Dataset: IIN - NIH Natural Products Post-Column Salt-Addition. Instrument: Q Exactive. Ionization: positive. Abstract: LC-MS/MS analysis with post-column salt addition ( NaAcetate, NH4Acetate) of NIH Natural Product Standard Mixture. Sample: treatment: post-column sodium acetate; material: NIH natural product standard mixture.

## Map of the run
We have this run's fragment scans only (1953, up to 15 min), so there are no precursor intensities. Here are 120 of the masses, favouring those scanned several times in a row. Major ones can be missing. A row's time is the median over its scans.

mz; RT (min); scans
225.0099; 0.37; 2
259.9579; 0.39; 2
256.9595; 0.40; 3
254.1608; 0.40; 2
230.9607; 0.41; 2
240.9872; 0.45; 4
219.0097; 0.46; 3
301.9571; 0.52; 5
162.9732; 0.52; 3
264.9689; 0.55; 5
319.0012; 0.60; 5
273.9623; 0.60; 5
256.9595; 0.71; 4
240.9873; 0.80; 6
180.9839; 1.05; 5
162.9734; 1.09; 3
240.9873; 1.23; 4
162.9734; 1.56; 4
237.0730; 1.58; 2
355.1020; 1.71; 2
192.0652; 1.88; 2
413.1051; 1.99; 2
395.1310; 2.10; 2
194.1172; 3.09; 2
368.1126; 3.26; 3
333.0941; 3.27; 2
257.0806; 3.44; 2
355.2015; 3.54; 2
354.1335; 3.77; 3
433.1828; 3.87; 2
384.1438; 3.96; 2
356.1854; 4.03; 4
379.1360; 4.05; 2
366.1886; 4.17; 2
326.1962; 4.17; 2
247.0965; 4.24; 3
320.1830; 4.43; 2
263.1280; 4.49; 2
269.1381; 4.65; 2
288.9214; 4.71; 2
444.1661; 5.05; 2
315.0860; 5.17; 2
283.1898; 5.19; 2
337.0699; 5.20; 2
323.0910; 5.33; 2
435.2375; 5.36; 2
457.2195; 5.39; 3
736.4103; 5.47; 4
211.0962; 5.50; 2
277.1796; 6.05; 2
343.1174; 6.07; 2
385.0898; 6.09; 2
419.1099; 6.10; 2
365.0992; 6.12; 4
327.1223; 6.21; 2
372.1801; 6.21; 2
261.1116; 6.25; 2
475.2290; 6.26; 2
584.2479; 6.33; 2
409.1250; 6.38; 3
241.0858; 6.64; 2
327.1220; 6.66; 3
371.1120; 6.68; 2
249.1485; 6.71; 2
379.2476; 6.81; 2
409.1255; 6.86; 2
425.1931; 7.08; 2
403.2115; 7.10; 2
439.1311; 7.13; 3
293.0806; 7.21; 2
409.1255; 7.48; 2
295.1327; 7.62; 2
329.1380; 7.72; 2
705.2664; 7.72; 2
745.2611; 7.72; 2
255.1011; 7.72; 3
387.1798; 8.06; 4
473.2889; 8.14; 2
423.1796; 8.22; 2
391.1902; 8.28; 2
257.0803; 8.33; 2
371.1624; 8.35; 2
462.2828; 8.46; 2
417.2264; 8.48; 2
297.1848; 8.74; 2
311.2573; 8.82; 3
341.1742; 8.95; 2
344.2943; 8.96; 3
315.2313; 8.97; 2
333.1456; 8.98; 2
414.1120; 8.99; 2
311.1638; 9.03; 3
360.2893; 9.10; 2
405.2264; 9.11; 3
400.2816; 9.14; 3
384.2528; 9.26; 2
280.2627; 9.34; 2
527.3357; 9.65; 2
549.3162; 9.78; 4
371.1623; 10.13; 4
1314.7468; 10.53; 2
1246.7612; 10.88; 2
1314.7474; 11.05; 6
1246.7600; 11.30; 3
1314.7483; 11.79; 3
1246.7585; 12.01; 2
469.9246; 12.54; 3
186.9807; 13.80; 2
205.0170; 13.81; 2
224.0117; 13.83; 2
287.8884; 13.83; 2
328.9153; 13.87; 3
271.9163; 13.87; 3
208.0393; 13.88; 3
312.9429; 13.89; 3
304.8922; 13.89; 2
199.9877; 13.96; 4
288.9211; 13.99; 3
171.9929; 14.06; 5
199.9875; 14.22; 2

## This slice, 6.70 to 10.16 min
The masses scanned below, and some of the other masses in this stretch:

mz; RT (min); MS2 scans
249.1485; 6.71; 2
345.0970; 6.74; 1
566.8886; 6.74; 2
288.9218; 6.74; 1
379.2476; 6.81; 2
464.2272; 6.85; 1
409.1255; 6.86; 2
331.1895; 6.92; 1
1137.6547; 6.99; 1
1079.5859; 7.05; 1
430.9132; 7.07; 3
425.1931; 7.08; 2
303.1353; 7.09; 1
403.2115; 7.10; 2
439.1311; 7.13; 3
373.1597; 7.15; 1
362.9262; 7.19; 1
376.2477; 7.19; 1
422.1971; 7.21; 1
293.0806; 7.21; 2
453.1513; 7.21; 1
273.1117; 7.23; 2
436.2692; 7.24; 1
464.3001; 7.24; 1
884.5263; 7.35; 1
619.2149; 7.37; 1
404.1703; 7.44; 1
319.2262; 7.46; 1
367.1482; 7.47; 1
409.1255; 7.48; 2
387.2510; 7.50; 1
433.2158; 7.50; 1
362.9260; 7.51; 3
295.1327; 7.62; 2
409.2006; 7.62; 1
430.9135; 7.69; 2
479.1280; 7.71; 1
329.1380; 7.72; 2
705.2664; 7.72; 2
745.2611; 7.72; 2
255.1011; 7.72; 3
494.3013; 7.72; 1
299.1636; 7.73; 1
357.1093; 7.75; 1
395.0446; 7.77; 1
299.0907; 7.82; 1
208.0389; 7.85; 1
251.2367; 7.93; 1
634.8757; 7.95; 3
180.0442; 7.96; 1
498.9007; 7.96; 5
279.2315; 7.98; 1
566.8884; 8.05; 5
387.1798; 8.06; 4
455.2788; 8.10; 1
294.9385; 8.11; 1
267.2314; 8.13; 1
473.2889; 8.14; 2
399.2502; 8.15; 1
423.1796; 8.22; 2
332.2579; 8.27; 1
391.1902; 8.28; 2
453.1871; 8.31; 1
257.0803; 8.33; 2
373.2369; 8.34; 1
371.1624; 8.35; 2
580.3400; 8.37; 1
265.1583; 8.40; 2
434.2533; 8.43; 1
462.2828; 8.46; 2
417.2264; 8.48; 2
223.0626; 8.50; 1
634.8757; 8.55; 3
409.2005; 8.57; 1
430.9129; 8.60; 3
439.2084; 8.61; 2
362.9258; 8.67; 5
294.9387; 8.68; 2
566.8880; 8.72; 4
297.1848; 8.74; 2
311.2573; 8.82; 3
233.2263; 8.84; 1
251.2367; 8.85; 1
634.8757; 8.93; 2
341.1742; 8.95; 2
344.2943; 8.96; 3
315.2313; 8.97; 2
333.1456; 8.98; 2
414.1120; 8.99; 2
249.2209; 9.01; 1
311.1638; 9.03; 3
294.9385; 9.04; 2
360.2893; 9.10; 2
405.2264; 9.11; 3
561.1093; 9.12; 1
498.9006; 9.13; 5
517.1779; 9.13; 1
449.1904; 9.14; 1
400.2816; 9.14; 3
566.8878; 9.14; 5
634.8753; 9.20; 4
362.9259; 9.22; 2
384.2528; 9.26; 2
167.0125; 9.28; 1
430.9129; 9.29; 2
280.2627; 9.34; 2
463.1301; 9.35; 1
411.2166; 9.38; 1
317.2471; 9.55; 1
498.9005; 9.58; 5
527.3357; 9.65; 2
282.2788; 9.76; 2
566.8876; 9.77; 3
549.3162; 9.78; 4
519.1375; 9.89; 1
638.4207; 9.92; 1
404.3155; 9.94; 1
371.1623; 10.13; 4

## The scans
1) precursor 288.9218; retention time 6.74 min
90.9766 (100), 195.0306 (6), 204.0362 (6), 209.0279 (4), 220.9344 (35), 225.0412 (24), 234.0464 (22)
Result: Reads as inorganic or metal-containing ion.

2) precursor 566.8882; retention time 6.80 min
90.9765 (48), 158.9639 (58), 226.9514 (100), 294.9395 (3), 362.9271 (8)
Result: Reads as salt cluster ion.

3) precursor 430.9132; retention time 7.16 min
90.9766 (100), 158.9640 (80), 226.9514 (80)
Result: Reads as salt cluster ion.

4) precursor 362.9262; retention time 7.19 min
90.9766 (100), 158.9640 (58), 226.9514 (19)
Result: Reads as salt cluster ion.

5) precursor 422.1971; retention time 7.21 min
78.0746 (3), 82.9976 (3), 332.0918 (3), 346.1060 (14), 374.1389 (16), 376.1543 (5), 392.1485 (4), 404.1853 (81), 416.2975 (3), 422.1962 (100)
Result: Assigned product ions: 404.1853 C25H26NO4+, 376.1543 C23H22NO4+, 374.1389 C23H20NO4+. C25H28NO5+; most likely C25H27NO5 as [M+H]+. No structure assigned.

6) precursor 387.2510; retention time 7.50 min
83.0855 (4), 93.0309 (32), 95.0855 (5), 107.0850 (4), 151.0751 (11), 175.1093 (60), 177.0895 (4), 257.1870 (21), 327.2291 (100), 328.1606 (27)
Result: C22H36NaO4+; most likely C22H36O4 as [M+Na]+. No structure assigned.

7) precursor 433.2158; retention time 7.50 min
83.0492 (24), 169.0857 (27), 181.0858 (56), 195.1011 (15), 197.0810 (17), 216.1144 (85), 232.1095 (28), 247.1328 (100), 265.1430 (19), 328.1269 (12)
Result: Not annotated.

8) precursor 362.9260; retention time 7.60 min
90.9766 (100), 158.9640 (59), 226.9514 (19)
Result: Reads as salt cluster ion.

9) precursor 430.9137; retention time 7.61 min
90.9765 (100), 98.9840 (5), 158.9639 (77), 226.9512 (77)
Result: Reads as salt cluster ion.

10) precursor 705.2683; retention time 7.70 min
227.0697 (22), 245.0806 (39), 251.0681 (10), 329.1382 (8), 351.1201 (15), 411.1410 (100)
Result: Ranked ion formulas (unconfirmed): C30H51NaO13PS+, score 0.44.

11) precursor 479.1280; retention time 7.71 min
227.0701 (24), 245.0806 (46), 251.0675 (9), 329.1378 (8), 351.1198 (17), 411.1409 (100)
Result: No confident match or formula.

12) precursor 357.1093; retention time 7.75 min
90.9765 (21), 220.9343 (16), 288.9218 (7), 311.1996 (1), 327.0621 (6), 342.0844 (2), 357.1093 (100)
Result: Ion formula C21H18NaO4+; adduct and structure open. This ion alone may not settle the call.

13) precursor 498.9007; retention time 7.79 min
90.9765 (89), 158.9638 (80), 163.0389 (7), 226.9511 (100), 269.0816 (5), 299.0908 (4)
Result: Reads as salt cluster ion.

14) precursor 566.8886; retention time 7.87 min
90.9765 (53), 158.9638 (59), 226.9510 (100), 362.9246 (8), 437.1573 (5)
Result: Reads as salt cluster ion.

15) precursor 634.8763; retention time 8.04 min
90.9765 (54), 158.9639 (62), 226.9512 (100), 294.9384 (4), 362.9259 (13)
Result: Reads as salt cluster ion.

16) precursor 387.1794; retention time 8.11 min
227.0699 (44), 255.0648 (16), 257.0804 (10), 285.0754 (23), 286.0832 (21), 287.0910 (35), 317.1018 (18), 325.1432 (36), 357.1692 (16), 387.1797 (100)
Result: Fragments: 325.1432 C20H21O4+, 287.0910 C16H15O5+, 285.0754 C16H13O5+, 227.0699 C14H11O3+. C22H27O6+; most likely C22H26O6 as [M+H]+. No structure assigned. Class: Tannins.
Possible structures for C22H26O6 [M+H]+ (probability): Gomisin L2, COc1c(O)cc2c(c1OC)-c1c(cc3c(c1OC)OCO3)CC(C)C(C)C2 0.18; (+)Gomisin-M2, COc1cc2c(c(OC)c1OC)-c1c(cc3c(c1O)OCO3)CC(C)C(C)C2 0.10; Schisanhenol B, COc1cc2c(c(O)c1OC)-c1c(cc3c(c1OC)OCO3)CC(C)C(C)C2 0.08; other 0.64

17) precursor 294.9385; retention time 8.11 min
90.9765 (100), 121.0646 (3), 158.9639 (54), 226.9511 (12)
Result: Reads as salt cluster ion.

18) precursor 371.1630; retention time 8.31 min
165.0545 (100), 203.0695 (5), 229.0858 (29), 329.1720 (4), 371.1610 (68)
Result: Ranked ion formulas (unconfirmed): C17H27N2O5S+, score 0.39; C25H23O3+, score 0.21.

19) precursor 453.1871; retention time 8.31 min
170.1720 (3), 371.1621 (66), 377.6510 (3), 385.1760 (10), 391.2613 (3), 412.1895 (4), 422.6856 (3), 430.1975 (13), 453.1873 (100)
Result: Ranked ion formulas (unconfirmed): C24H30NaO7+, score 0.21.

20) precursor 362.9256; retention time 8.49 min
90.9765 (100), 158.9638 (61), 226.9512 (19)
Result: Reads as salt cluster ion.

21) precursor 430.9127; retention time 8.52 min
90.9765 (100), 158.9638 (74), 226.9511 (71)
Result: Reads as salt cluster ion.

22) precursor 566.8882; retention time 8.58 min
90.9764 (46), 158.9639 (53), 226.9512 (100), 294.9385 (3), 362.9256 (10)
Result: Reads as salt cluster ion.

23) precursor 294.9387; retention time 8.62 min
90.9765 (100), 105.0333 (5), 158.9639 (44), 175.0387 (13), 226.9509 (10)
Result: Reads as salt cluster ion.

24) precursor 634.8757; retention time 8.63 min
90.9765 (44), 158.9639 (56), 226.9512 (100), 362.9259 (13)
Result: Reads as salt cluster ion.

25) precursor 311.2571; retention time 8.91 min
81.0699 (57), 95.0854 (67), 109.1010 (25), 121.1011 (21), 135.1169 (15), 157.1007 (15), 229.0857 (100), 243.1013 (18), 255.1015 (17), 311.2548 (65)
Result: Unknown.

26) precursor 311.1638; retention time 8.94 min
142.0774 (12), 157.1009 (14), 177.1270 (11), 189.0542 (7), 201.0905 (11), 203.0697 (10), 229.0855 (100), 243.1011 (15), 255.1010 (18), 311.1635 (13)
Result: Assigned ions: 255.1010 C16H15O3+, 243.1011 C15H15O3+, 229.0855 C14H13O3+, 201.0905 C13H13O2+, 177.1270 C12H17O+, 157.1009 C12H13+. C20H22O3, seen as [M+H]+. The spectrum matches 4-ethenyl-4,10-dimethyl-2-(2-methylprop-1-enyl)-2,3-dihydropyrano[3,2-c]chromen-5-one, C=CC1(C)CC(C=C(C)C)Oc2c1c(=O)oc1cccc(C)c21 (MSI level 2).

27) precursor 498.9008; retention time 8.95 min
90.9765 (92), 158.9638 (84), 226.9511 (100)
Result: Reads as salt cluster ion.

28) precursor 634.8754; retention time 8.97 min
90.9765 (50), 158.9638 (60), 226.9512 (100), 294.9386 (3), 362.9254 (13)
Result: Reads as salt cluster ion.

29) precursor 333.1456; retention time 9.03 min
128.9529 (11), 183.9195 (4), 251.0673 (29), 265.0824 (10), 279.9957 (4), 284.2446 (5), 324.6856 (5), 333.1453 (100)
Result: Elutes with scan 26, and the two masses fit one molecule, C20H22O3, as [M+H]+ there and [M+Na]+ here. Without that clue: Tentatively C=CC1(C)CC(C=C(C)C)Oc2c1c(=O)oc1cccc(C)c21 (C20H22O3, [M+Na]+). This scan alone may not settle the call.
Possible structures for C20H22O3 [M+Na]+ (probability): C=CC1(C)CC(C=C(C)C)Oc2c1c(=O)oc1cccc(C)c21 0.67; C=CC1(CCC=C(C)C)COc2c1c(=O)oc1cccc(C)c21 0.05; other 0.28

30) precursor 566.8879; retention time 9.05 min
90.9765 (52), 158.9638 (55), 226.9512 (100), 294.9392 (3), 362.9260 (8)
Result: Reads as salt cluster ion.

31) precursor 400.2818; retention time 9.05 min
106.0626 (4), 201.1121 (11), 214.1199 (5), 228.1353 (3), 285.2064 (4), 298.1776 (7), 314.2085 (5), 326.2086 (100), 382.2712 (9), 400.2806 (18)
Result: Tentatively the lipid FA 18:3;O2 amide of piperidine (C23H39NO3, [M+Na]+). This ion alone may not settle the call.

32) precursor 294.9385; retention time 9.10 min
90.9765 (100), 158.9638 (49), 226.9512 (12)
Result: Reads as salt cluster ion.

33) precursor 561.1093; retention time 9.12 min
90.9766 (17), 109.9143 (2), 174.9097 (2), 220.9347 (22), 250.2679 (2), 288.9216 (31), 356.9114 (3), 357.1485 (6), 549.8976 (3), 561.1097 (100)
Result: Reads as inorganic or metal-containing ion.

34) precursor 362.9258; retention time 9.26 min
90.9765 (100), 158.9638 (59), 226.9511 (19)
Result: Reads as salt cluster ion.

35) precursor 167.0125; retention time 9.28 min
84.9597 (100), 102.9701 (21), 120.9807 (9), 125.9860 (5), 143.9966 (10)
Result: Reads as inorganic or metal-containing ion.

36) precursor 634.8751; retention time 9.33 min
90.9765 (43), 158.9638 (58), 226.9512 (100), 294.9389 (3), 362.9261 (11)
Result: Reads as salt cluster ion.

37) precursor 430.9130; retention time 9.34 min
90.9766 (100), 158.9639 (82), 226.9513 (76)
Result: Reads as salt cluster ion.

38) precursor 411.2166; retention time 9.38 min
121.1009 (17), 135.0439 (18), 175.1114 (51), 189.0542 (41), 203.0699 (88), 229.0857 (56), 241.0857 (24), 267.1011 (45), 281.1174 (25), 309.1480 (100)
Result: Assigned product ions: 309.1480 C20H21O3+, 229.0857 C14H13O3+, 203.0699 C12H11O3+, 175.1114 C12H15O+. C25H31O5+; most likely C25H30O5 as [M+H]+. No structure assigned.
Possible structures for C25H30O5 [M+H]+ (probability): Cc1cccc2oc(=O)c3c(c12)OC1(C(=O)CC(C)C)OC3C2C(C)CCC2C1C 0.13; CC1=C(C(=O)CC(C)C)OC(c2c(O)c3c(C)cccc3oc2=O)C2C(C)CCC12 0.04; other 0.83

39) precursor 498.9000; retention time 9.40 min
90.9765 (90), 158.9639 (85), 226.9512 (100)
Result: Reads as salt cluster ion.

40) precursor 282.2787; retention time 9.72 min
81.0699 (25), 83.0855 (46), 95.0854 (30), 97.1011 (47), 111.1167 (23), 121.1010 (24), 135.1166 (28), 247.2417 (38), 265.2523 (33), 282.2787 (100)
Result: Fragment formulas: 97.1011 C7H13+, 83.0855 C6H11+. Tentatively the lipid FA 18:1 amide (C18H35NO, [M+H]+).

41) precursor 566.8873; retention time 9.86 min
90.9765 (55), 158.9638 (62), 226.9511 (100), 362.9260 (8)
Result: Reads as salt cluster ion.

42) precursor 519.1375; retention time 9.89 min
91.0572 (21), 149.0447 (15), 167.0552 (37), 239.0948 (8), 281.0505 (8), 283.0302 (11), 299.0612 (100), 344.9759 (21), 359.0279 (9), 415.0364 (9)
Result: Reads as siloxane background ion.

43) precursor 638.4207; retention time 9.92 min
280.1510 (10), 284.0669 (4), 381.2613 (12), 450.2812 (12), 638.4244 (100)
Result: C33H61NNaO9+; most likely C33H61NO9 as [M+Na]+. No structure assigned. This ion alone may not settle the call.

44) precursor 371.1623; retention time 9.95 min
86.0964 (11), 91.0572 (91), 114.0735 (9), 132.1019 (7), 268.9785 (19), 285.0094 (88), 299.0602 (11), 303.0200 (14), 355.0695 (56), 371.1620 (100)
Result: Reads as siloxane background ion.

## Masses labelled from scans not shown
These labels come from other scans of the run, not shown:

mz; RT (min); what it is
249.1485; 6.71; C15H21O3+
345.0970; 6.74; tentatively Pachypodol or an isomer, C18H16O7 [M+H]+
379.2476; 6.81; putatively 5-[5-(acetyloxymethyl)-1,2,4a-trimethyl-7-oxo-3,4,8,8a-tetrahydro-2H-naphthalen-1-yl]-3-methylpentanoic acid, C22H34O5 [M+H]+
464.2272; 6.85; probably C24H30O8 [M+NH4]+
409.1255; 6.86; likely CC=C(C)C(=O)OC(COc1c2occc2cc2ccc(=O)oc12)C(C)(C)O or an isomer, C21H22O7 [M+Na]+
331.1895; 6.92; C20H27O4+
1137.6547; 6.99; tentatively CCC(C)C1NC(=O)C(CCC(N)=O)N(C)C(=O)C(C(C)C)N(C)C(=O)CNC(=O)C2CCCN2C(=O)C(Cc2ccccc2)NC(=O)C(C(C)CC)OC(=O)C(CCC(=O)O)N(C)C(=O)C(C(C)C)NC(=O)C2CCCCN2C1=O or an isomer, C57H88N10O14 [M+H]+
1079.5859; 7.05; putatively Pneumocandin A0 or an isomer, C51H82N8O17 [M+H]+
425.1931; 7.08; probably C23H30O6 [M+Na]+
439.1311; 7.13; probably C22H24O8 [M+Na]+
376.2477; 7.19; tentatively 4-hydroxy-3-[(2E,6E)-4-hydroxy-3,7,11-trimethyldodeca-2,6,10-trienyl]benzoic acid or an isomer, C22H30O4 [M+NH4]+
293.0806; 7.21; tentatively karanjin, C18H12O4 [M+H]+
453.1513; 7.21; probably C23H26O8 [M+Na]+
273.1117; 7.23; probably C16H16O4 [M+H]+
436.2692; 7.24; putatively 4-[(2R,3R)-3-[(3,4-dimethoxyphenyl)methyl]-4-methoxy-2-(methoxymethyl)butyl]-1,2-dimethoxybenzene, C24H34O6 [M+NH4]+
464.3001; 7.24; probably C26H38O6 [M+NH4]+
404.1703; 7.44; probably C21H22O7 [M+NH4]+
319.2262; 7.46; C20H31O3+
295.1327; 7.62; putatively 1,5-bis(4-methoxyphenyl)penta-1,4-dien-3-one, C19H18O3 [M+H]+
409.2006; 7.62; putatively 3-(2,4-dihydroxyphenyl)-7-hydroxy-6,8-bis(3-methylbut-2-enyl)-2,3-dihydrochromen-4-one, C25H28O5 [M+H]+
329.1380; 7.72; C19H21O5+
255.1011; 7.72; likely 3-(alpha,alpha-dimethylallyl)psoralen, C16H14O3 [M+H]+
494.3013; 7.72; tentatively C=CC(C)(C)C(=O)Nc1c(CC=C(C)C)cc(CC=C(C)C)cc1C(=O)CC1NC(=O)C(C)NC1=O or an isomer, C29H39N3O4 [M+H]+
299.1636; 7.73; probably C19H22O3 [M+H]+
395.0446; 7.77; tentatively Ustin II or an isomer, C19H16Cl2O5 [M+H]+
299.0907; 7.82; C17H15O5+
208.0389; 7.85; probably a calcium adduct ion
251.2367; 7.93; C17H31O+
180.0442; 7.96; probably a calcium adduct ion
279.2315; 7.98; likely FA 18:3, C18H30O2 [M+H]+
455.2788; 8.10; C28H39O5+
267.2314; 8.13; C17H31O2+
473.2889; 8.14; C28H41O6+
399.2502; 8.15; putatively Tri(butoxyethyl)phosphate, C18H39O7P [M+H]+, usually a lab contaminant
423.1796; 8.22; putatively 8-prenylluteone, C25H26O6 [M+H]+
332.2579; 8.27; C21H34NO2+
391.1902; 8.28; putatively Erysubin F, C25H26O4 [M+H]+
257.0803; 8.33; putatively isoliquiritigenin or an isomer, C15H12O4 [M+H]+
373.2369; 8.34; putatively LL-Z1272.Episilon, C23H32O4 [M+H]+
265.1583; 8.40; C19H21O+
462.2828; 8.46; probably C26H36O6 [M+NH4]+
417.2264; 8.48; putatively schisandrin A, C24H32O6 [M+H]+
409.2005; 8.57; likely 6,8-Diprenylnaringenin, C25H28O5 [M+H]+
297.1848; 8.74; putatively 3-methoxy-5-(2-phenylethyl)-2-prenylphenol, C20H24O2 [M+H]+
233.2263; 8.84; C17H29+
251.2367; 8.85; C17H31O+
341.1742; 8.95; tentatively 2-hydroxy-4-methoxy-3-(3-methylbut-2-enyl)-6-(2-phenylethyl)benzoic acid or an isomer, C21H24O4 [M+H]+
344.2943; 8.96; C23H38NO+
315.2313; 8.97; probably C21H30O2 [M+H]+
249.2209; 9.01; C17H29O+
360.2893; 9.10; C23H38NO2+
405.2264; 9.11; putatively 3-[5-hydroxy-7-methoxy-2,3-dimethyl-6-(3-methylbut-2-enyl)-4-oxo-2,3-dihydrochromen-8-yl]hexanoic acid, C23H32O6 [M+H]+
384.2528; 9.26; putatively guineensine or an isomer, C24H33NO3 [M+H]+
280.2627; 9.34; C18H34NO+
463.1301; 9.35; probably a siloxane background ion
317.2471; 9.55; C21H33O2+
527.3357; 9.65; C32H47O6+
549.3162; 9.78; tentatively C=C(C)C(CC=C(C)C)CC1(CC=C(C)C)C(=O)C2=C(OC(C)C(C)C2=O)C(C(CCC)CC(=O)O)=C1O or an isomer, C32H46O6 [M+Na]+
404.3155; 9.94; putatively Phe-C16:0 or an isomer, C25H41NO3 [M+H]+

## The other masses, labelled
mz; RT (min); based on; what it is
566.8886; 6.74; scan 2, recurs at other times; probably a salt cluster ion (perhaps background, or a peak's tail)
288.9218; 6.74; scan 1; probably an inorganic or metal-containing ion
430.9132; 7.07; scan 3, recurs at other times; probably a salt cluster ion (perhaps background, or a peak's tail)
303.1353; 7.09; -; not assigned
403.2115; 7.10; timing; probably [M+H]+ of the molecule that gives 425.1931 (C23H30O6)
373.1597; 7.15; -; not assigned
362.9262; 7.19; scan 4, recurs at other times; probably a salt cluster ion (perhaps background, or a peak's tail)
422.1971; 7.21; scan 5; probably C25H27NO5 [M+H]+
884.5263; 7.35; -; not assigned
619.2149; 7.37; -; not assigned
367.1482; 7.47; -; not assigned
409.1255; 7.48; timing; probably [M+Na]+ of the molecule that gives 404.1703 (C21H22O7)
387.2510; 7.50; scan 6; probably C22H36O4 [M+Na]+
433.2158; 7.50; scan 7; not assigned
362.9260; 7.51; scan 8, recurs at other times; probably a salt cluster ion (perhaps background, or a peak's tail)
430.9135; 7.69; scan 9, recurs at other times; probably a salt cluster ion (perhaps background, or a peak's tail)
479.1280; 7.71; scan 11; not assigned
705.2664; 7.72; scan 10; not assigned
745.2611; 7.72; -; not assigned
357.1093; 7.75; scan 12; probably C21H18NaO4+
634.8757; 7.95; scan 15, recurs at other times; probably a salt cluster ion (perhaps background, or a peak's tail)
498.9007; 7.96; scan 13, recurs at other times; probably a salt cluster ion (perhaps background, or a peak's tail)
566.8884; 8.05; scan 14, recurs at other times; probably a salt cluster ion (perhaps background, or a peak's tail)
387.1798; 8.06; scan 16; probably C22H26O6 [M+H]+
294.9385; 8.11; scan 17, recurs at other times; probably a salt cluster ion (perhaps background, or a peak's tail)
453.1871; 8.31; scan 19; not assigned
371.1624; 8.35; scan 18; not assigned
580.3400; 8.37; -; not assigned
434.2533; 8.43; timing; probably [M+NH4]+ of the molecule that gives 417.2264 (putatively schisandrin A)
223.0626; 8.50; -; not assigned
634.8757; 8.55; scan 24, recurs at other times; probably a salt cluster ion (perhaps background, or a peak's tail)
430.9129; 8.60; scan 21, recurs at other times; probably a salt cluster ion (perhaps background, or a peak's tail)
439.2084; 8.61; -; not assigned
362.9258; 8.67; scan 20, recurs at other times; probably a salt cluster ion (perhaps background, or a peak's tail)
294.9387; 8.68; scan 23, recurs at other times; probably a salt cluster ion (perhaps background, or a peak's tail)
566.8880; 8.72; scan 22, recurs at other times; probably a salt cluster ion (perhaps background, or a peak's tail)
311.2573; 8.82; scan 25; not assigned
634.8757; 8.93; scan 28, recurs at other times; probably a salt cluster ion (perhaps background, or a peak's tail)
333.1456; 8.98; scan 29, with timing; tentatively C=CC1(C)CC(C=C(C)C)Oc2c1c(=O)oc1cccc(C)c21, C20H22O3 [M+Na]+, though it may just be [M+Na]+ of the molecule that gives 311.1638 (C20H22O3)
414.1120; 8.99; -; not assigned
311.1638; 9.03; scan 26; putatively 4-ethenyl-4,10-dimethyl-2-(2-methylprop-1-enyl)-2,3-dihydropyrano[3,2-c]chromen-5-one, C20H22O3 [M+H]+
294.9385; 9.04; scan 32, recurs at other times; probably a salt cluster ion (perhaps background, or a peak's tail)
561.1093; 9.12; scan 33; probably an inorganic or metal-containing ion
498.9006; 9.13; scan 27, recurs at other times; probably a salt cluster ion (perhaps background, or a peak's tail)
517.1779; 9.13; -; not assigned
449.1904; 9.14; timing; probably [M+2Na-H]+ of the molecule that gives 405.2264 (C23H32O6)
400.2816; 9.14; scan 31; tentatively FA 18:3;O2 amide of piperidine, C23H39NO3 [M+Na]+
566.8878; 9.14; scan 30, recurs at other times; probably a salt cluster ion (perhaps background, or a peak's tail)
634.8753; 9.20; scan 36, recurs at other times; probably a salt cluster ion (perhaps background, or a peak's tail)
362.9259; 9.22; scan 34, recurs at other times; probably a salt cluster ion (perhaps background, or a peak's tail)
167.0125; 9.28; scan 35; probably an inorganic or metal-containing ion
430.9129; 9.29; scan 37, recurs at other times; probably a salt cluster ion (perhaps background, or a peak's tail)
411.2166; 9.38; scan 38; probably C25H30O5 [M+H]+
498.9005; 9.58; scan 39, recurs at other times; probably a salt cluster ion (perhaps background, or a peak's tail)
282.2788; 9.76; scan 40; tentatively FA 18:1 amide, C18H35NO [M+H]+, usually a lab contaminant
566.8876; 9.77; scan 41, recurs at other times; probably a salt cluster ion (perhaps background, or a peak's tail)
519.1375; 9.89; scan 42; probably a siloxane background ion
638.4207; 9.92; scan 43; probably C33H61NO9 [M+Na]+
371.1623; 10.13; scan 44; probably a siloxane background ion

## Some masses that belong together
- At 7.08 min, 2 masses probably come from one molecule, C23H30O6: 425.1931 [M+Na]+ and 403.2115 [M+H]+.
- At 7.44 min, 2 masses probably come from one molecule, C21H22O7: 404.1703 [M+NH4]+ and 409.1255 [M+Na]+.
- At 8.48 min, 2 masses probably come from one molecule, putatively schisandrin A (C24H32O6): 417.2264 [M+H]+ and 434.2533 [M+NH4]+.
- At 9.11 min, 2 masses probably come from one molecule, putatively 3-[5-hydroxy-7-methoxy-2,3-dimethyl-6-(3-methylbut-2-enyl)-4-oxo-2,3-dihydrochromen-8-yl]hexanoic acid (C23H32O6): 405.2264 [M+H]+ and 449.1904 [M+2Na-H]+.